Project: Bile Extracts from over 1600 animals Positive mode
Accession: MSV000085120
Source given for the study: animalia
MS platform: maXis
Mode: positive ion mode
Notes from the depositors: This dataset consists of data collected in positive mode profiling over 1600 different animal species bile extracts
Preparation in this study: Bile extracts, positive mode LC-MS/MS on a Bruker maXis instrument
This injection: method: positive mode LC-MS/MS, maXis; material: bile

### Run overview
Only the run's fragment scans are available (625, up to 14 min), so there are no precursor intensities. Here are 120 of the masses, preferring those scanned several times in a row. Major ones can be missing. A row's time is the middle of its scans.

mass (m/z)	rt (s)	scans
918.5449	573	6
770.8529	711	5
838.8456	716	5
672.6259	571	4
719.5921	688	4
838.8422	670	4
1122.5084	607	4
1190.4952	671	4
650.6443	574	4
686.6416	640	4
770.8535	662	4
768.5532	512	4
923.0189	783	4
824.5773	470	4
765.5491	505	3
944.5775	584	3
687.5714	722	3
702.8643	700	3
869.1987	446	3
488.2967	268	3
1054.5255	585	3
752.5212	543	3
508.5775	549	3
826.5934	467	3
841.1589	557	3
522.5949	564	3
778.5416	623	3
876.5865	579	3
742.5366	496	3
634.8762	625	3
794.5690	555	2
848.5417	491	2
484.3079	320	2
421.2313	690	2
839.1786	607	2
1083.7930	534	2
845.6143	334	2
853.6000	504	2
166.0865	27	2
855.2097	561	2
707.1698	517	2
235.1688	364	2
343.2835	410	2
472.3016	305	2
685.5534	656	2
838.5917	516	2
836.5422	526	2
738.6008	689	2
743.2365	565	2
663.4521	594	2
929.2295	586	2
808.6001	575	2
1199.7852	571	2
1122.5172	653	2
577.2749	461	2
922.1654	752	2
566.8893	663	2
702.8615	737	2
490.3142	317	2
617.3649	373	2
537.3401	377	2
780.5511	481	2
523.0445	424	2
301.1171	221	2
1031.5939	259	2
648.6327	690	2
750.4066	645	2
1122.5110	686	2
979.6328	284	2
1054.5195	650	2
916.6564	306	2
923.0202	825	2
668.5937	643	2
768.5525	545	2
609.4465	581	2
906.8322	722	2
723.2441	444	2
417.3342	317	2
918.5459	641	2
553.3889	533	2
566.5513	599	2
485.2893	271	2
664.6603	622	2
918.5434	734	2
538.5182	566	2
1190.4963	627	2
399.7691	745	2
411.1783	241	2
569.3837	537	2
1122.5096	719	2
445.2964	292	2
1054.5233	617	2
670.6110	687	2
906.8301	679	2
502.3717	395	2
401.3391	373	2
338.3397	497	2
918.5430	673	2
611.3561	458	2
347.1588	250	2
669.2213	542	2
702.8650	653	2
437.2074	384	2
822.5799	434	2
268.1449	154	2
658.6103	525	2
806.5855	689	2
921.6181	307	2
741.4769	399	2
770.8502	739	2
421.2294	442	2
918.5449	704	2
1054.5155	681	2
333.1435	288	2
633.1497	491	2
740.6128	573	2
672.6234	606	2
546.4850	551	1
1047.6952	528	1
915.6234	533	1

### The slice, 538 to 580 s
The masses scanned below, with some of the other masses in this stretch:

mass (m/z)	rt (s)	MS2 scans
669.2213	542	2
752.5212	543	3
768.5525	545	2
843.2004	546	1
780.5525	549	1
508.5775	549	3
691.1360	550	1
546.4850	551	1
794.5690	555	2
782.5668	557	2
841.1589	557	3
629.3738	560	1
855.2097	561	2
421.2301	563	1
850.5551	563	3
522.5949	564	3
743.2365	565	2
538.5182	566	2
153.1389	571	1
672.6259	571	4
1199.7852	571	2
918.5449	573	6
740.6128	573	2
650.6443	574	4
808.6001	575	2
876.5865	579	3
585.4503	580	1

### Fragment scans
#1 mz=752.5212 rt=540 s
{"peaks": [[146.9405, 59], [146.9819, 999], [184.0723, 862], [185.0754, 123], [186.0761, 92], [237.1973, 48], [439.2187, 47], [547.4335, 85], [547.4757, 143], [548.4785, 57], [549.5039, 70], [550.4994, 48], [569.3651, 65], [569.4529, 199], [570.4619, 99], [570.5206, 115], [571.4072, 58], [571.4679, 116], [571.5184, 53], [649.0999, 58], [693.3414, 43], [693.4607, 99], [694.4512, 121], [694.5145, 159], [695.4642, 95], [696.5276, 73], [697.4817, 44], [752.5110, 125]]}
Best ion formula, uncertain: C42H75NO8P+. Estimated probability 0.50.
Peak formulas, by exact mass: m/z 697.4817 C39H70O8P+ loss of C3H5N; m/z 696.5276 C40H75NO6P+ loss of C2O2; m/z 695.4642 C39H68O8P+ loss of C3H7N; m/z 694.5145 C40H73NO6P+ loss of C2H2O2; m/z 547.4335 C34H59O5+; m/z 184.0723 C5H15NO4P+

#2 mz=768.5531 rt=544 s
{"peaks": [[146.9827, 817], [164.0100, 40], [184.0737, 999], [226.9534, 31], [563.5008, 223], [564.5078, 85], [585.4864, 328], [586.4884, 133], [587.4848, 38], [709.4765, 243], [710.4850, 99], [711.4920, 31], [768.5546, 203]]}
Best ion formula, uncertain: C43H79NO8P+.
Peak formulas, by exact mass: m/z 768.5546 C43H79NO8P+ precursor; m/z 709.4765 C40H70O8P+ loss of C3H9N; m/z 585.4864 C38H65O4+; m/z 563.5008 C36H67O4+; m/z 164.0100 C4H7NO4P+; m/z 146.9827 C4H4O4P+

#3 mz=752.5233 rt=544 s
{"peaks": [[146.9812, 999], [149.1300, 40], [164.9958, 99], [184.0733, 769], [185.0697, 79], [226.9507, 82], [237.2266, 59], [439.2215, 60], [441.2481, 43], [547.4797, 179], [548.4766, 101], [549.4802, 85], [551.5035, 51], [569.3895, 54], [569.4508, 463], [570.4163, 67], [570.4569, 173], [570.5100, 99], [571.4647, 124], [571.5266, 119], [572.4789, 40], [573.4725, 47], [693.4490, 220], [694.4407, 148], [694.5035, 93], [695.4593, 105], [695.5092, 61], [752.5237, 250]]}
Best ion formula, uncertain: C42H75NO8P+. Estimated probability 0.50.
Peak formulas, by exact mass: m/z 752.5237 C42H75NO8P+ precursor; m/z 695.4593 C39H68O8P+ loss of C3H7N; m/z 694.4407 C38H65NO8P+ loss of C4H10; m/z 693.4490 C39H66O8P+ loss of C3H9N; m/z 571.5266 C35H71O5+; m/z 570.5100 C34H68NO5+; m/z 551.5035 C35H67O4+; m/z 548.4766 C31H67NO4P+; m/z 439.2215 C23H36O6P+; m/z 184.0733 C5H15NO4P+; m/z 164.9958 C4H6O5P+

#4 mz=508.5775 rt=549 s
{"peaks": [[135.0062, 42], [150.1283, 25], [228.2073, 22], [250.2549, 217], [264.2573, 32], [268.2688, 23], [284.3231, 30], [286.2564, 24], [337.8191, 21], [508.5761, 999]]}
Best ion formula, uncertain: C35H74N+. This scan alone may not settle the call.

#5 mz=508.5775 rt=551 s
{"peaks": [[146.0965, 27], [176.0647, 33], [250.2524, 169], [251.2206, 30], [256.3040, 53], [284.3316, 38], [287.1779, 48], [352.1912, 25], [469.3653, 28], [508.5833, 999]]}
Best ion formula, uncertain: C35H74N+. This scan alone may not settle the call.

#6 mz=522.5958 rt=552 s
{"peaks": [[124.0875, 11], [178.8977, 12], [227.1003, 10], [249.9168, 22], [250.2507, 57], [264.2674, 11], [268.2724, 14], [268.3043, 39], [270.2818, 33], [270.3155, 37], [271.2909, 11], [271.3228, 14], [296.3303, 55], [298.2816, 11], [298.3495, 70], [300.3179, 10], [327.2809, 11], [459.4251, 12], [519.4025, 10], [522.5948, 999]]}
The ion is C36H76N+.

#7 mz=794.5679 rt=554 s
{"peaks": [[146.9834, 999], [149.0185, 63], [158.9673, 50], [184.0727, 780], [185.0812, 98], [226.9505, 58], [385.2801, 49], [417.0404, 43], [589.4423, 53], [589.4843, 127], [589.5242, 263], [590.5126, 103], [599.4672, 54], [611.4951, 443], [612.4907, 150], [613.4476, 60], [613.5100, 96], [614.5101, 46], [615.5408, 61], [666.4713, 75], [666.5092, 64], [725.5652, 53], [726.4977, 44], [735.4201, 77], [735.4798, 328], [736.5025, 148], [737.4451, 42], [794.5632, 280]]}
C45H81NO8P+; most likely C45H80NO8P as [M+H]+. No structure assigned. Estimated probability 0.81.
Peak formulas, by exact mass: m/z 794.5632 C45H81NO8P+ precursor; m/z 590.5126 C37H68NO4+; m/z 589.4843 C37H65O5+; m/z 185.0812 C9H13O4+; m/z 184.0727 C5H15NO4P+; m/z 158.9673 CH4O7P+; m/z 146.9834 C4H4O4P+

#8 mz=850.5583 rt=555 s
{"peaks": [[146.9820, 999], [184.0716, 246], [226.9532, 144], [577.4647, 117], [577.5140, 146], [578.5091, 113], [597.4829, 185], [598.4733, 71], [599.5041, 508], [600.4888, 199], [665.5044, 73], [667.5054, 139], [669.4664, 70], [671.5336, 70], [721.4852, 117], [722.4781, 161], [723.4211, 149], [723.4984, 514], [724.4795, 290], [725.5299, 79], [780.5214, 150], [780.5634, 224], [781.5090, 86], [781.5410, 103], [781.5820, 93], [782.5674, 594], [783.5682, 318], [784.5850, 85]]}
Best ion formula, uncertain: C45H82NNaO10P+. Another ion of the same compound would help confirm this. Estimated probability 0.58.
Peak formulas, by exact mass: m/z 780.5214 C43H75NO9P+; m/z 723.4211 C37H65NaO10P+; m/z 146.9820 C2H5NaO4P+

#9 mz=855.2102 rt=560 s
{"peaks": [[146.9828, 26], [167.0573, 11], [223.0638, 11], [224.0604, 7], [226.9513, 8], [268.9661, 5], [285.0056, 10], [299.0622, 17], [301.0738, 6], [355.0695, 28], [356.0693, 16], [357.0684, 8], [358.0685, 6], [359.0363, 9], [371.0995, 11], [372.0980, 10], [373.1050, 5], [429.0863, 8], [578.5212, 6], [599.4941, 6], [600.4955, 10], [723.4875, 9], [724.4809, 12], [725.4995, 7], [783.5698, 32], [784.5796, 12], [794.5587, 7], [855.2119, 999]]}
Best ion formula, uncertain: C42H40NaO18+. This scan alone may not settle the call.

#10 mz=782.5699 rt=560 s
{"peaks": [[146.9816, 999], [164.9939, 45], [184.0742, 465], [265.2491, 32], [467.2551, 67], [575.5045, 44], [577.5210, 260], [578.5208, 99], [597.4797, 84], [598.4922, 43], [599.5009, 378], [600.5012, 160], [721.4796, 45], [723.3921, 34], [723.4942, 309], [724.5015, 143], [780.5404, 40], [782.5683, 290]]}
The ion is C42H82NNaO8P+. Estimated probability 1.00. Class: Glycerophospholipids.
Peak formulas, by exact mass: m/z 782.5683 C42H82NNaO8P+ precursor; m/z 723.4942 C39H73NaO8P+ loss of C3H9N; m/z 467.2551 C23H41NaO6P+; m/z 146.9816 C2H5NaO4P+

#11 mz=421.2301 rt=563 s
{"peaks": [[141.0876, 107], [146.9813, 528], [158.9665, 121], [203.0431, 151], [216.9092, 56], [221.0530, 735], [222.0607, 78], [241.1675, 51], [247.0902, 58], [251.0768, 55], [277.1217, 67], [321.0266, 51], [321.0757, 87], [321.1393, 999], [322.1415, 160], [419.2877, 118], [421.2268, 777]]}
Putatively Tri(butoxyethyl)phosphate (C18H39O7P, [M+Na]+): CCCCOCCOP(=O)(OCCOCCCC)OCCOCCCC.
Peak formulas, by exact mass: m/z 203.0431 C6H13NaO4P+; m/z 146.9813 C2H5NaO4P+; m/z 141.0876 C6H14NaO2+

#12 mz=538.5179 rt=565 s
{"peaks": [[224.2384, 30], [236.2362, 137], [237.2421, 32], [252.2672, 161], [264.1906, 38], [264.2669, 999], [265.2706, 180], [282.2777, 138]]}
Fragments are those of a ceramide. Mass fits Cer 18:1;O2/16:0, C34H67NO3, as [M+H]+.
Peak formulas, by exact mass: m/z 282.2777 C18H36NO+; m/z 264.2669 C18H34N+; m/z 252.2672 C17H34N+; m/z 236.2362 C16H30N+

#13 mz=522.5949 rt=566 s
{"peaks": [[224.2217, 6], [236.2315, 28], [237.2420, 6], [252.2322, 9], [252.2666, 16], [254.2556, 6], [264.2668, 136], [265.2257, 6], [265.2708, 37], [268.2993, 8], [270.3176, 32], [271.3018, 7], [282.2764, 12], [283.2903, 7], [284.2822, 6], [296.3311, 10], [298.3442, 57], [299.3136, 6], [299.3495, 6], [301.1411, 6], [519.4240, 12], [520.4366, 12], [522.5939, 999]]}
Best ion formula, uncertain: C36H76N+.

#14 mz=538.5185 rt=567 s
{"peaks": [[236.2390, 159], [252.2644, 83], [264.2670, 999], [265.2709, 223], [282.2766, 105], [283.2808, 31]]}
Lipid: Cer 18:1;O2/16:0 (C34H67NO3, [M+H]+).
Peak formulas, by exact mass: m/z 282.2766 C18H36NO+; m/z 264.2670 C18H34N+; m/z 236.2390 C16H30N+

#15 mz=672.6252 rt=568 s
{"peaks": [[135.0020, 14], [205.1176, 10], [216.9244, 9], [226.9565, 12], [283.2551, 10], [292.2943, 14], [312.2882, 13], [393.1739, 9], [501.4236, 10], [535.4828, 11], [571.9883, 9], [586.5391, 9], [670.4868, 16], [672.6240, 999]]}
Best ion formula, uncertain: C42H83NNaO3+. Another ion of the same compound would help confirm this.

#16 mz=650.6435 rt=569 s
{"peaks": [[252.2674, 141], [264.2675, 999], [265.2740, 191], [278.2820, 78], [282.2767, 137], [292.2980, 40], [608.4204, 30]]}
[M+H]+ of Cer 18:1;O2/24:0, C42H83NO3 (rule-based lipid annotation). Double-bond positions are not determined.
Peak formulas, by exact mass: m/z 292.2980 C20H38N+; m/z 282.2767 C18H36NO+; m/z 278.2820 C19H36N+; m/z 264.2675 C18H34N+; m/z 252.2674 C17H34N+

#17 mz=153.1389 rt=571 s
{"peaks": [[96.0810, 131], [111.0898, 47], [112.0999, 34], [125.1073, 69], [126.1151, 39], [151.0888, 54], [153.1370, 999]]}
The ion is C9H17N2+. Estimated probability 1.00.
Peak formulas, by exact mass: m/z 153.1370 C9H17N2+ precursor; m/z 125.1073 C7H13N2+ loss of C2H4; m/z 96.0810 C6H10N+ loss of C3H7N

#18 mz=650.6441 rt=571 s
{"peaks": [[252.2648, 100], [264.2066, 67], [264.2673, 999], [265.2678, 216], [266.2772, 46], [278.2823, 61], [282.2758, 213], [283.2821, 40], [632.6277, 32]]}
[M+H]+ of Cer 18:1;O2/24:0, C42H83NO3 (rule-based lipid annotation). Double-bond positions are not determined.
Peak formulas, by exact mass: m/z 278.2823 C19H36N+; m/z 264.2673 C18H34N+

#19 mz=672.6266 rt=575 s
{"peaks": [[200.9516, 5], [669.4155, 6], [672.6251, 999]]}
Comes out with scan 16, and the two masses fit one molecule, C42H83NO3, as [M+H]+ there and [M+Na]+ here. From this scan alone: Reads as inorganic or metal-containing ion. This scan alone may not settle the call. Estimated probability 0.78.

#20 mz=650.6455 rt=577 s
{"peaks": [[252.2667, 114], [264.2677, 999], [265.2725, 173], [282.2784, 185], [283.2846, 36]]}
Level 3: Cer 18:1;O2/24:0 | C42H83NO3 | [M+H]+.
Peak formulas, by exact mass: m/z 282.2784 C18H36NO+; m/z 264.2677 C18H34N+; m/z 252.2667 C17H34N+

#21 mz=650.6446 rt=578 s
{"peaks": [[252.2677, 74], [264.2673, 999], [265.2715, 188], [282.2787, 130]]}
ceramide; Cer 18:1;O2/24:0; C42H83NO3; [M+H]+. Double-bond positions are not determined.
Peak formulas, by exact mass: m/z 282.2787 C18H36NO+; m/z 264.2673 C18H34N+; m/z 252.2677 C17H34N+

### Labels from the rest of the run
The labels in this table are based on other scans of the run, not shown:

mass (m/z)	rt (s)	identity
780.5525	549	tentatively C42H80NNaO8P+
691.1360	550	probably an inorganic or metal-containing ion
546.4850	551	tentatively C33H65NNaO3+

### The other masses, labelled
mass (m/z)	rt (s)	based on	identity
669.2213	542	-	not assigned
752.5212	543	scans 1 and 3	tentatively C42H75NO8P+
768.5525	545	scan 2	tentatively C43H79NO8P+
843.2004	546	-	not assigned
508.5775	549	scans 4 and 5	tentatively C35H74N+
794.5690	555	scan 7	probably C45H80NO8P [M+H]+
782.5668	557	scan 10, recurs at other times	C42H82NNaO8P+ (perhaps background, or a peak's tail)
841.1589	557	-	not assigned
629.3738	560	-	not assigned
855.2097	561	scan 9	tentatively C42H40NaO18+
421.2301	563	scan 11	putatively Tri(butoxyethyl)phosphate, C18H39O7P [M+Na]+, usually a lab contaminant
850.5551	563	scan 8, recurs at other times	tentatively C45H82NNaO10P+ (perhaps background, or a peak's tail)
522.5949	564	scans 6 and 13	probably C36H76N+
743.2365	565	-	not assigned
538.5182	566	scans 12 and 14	Cer 18:1;O2/16:0, C34H67NO3 [M+H]+
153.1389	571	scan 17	C9H17N2+
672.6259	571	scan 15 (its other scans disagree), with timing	probably [M+Na]+ of the molecule that gives 650.6443 (Cer 18:1;O2/24:0)
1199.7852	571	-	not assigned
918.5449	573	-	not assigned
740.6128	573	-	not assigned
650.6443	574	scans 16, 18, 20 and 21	Cer 18:1;O2/24:0, C42H83NO3 [M+H]+
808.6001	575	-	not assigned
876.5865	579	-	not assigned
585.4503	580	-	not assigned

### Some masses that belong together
- At 574 s, 2 masses probably come from one molecule, Cer 18:1;O2/24:0 (C42H83NO3): 650.6443 [M+H]+ and 672.6259 [M+Na]+.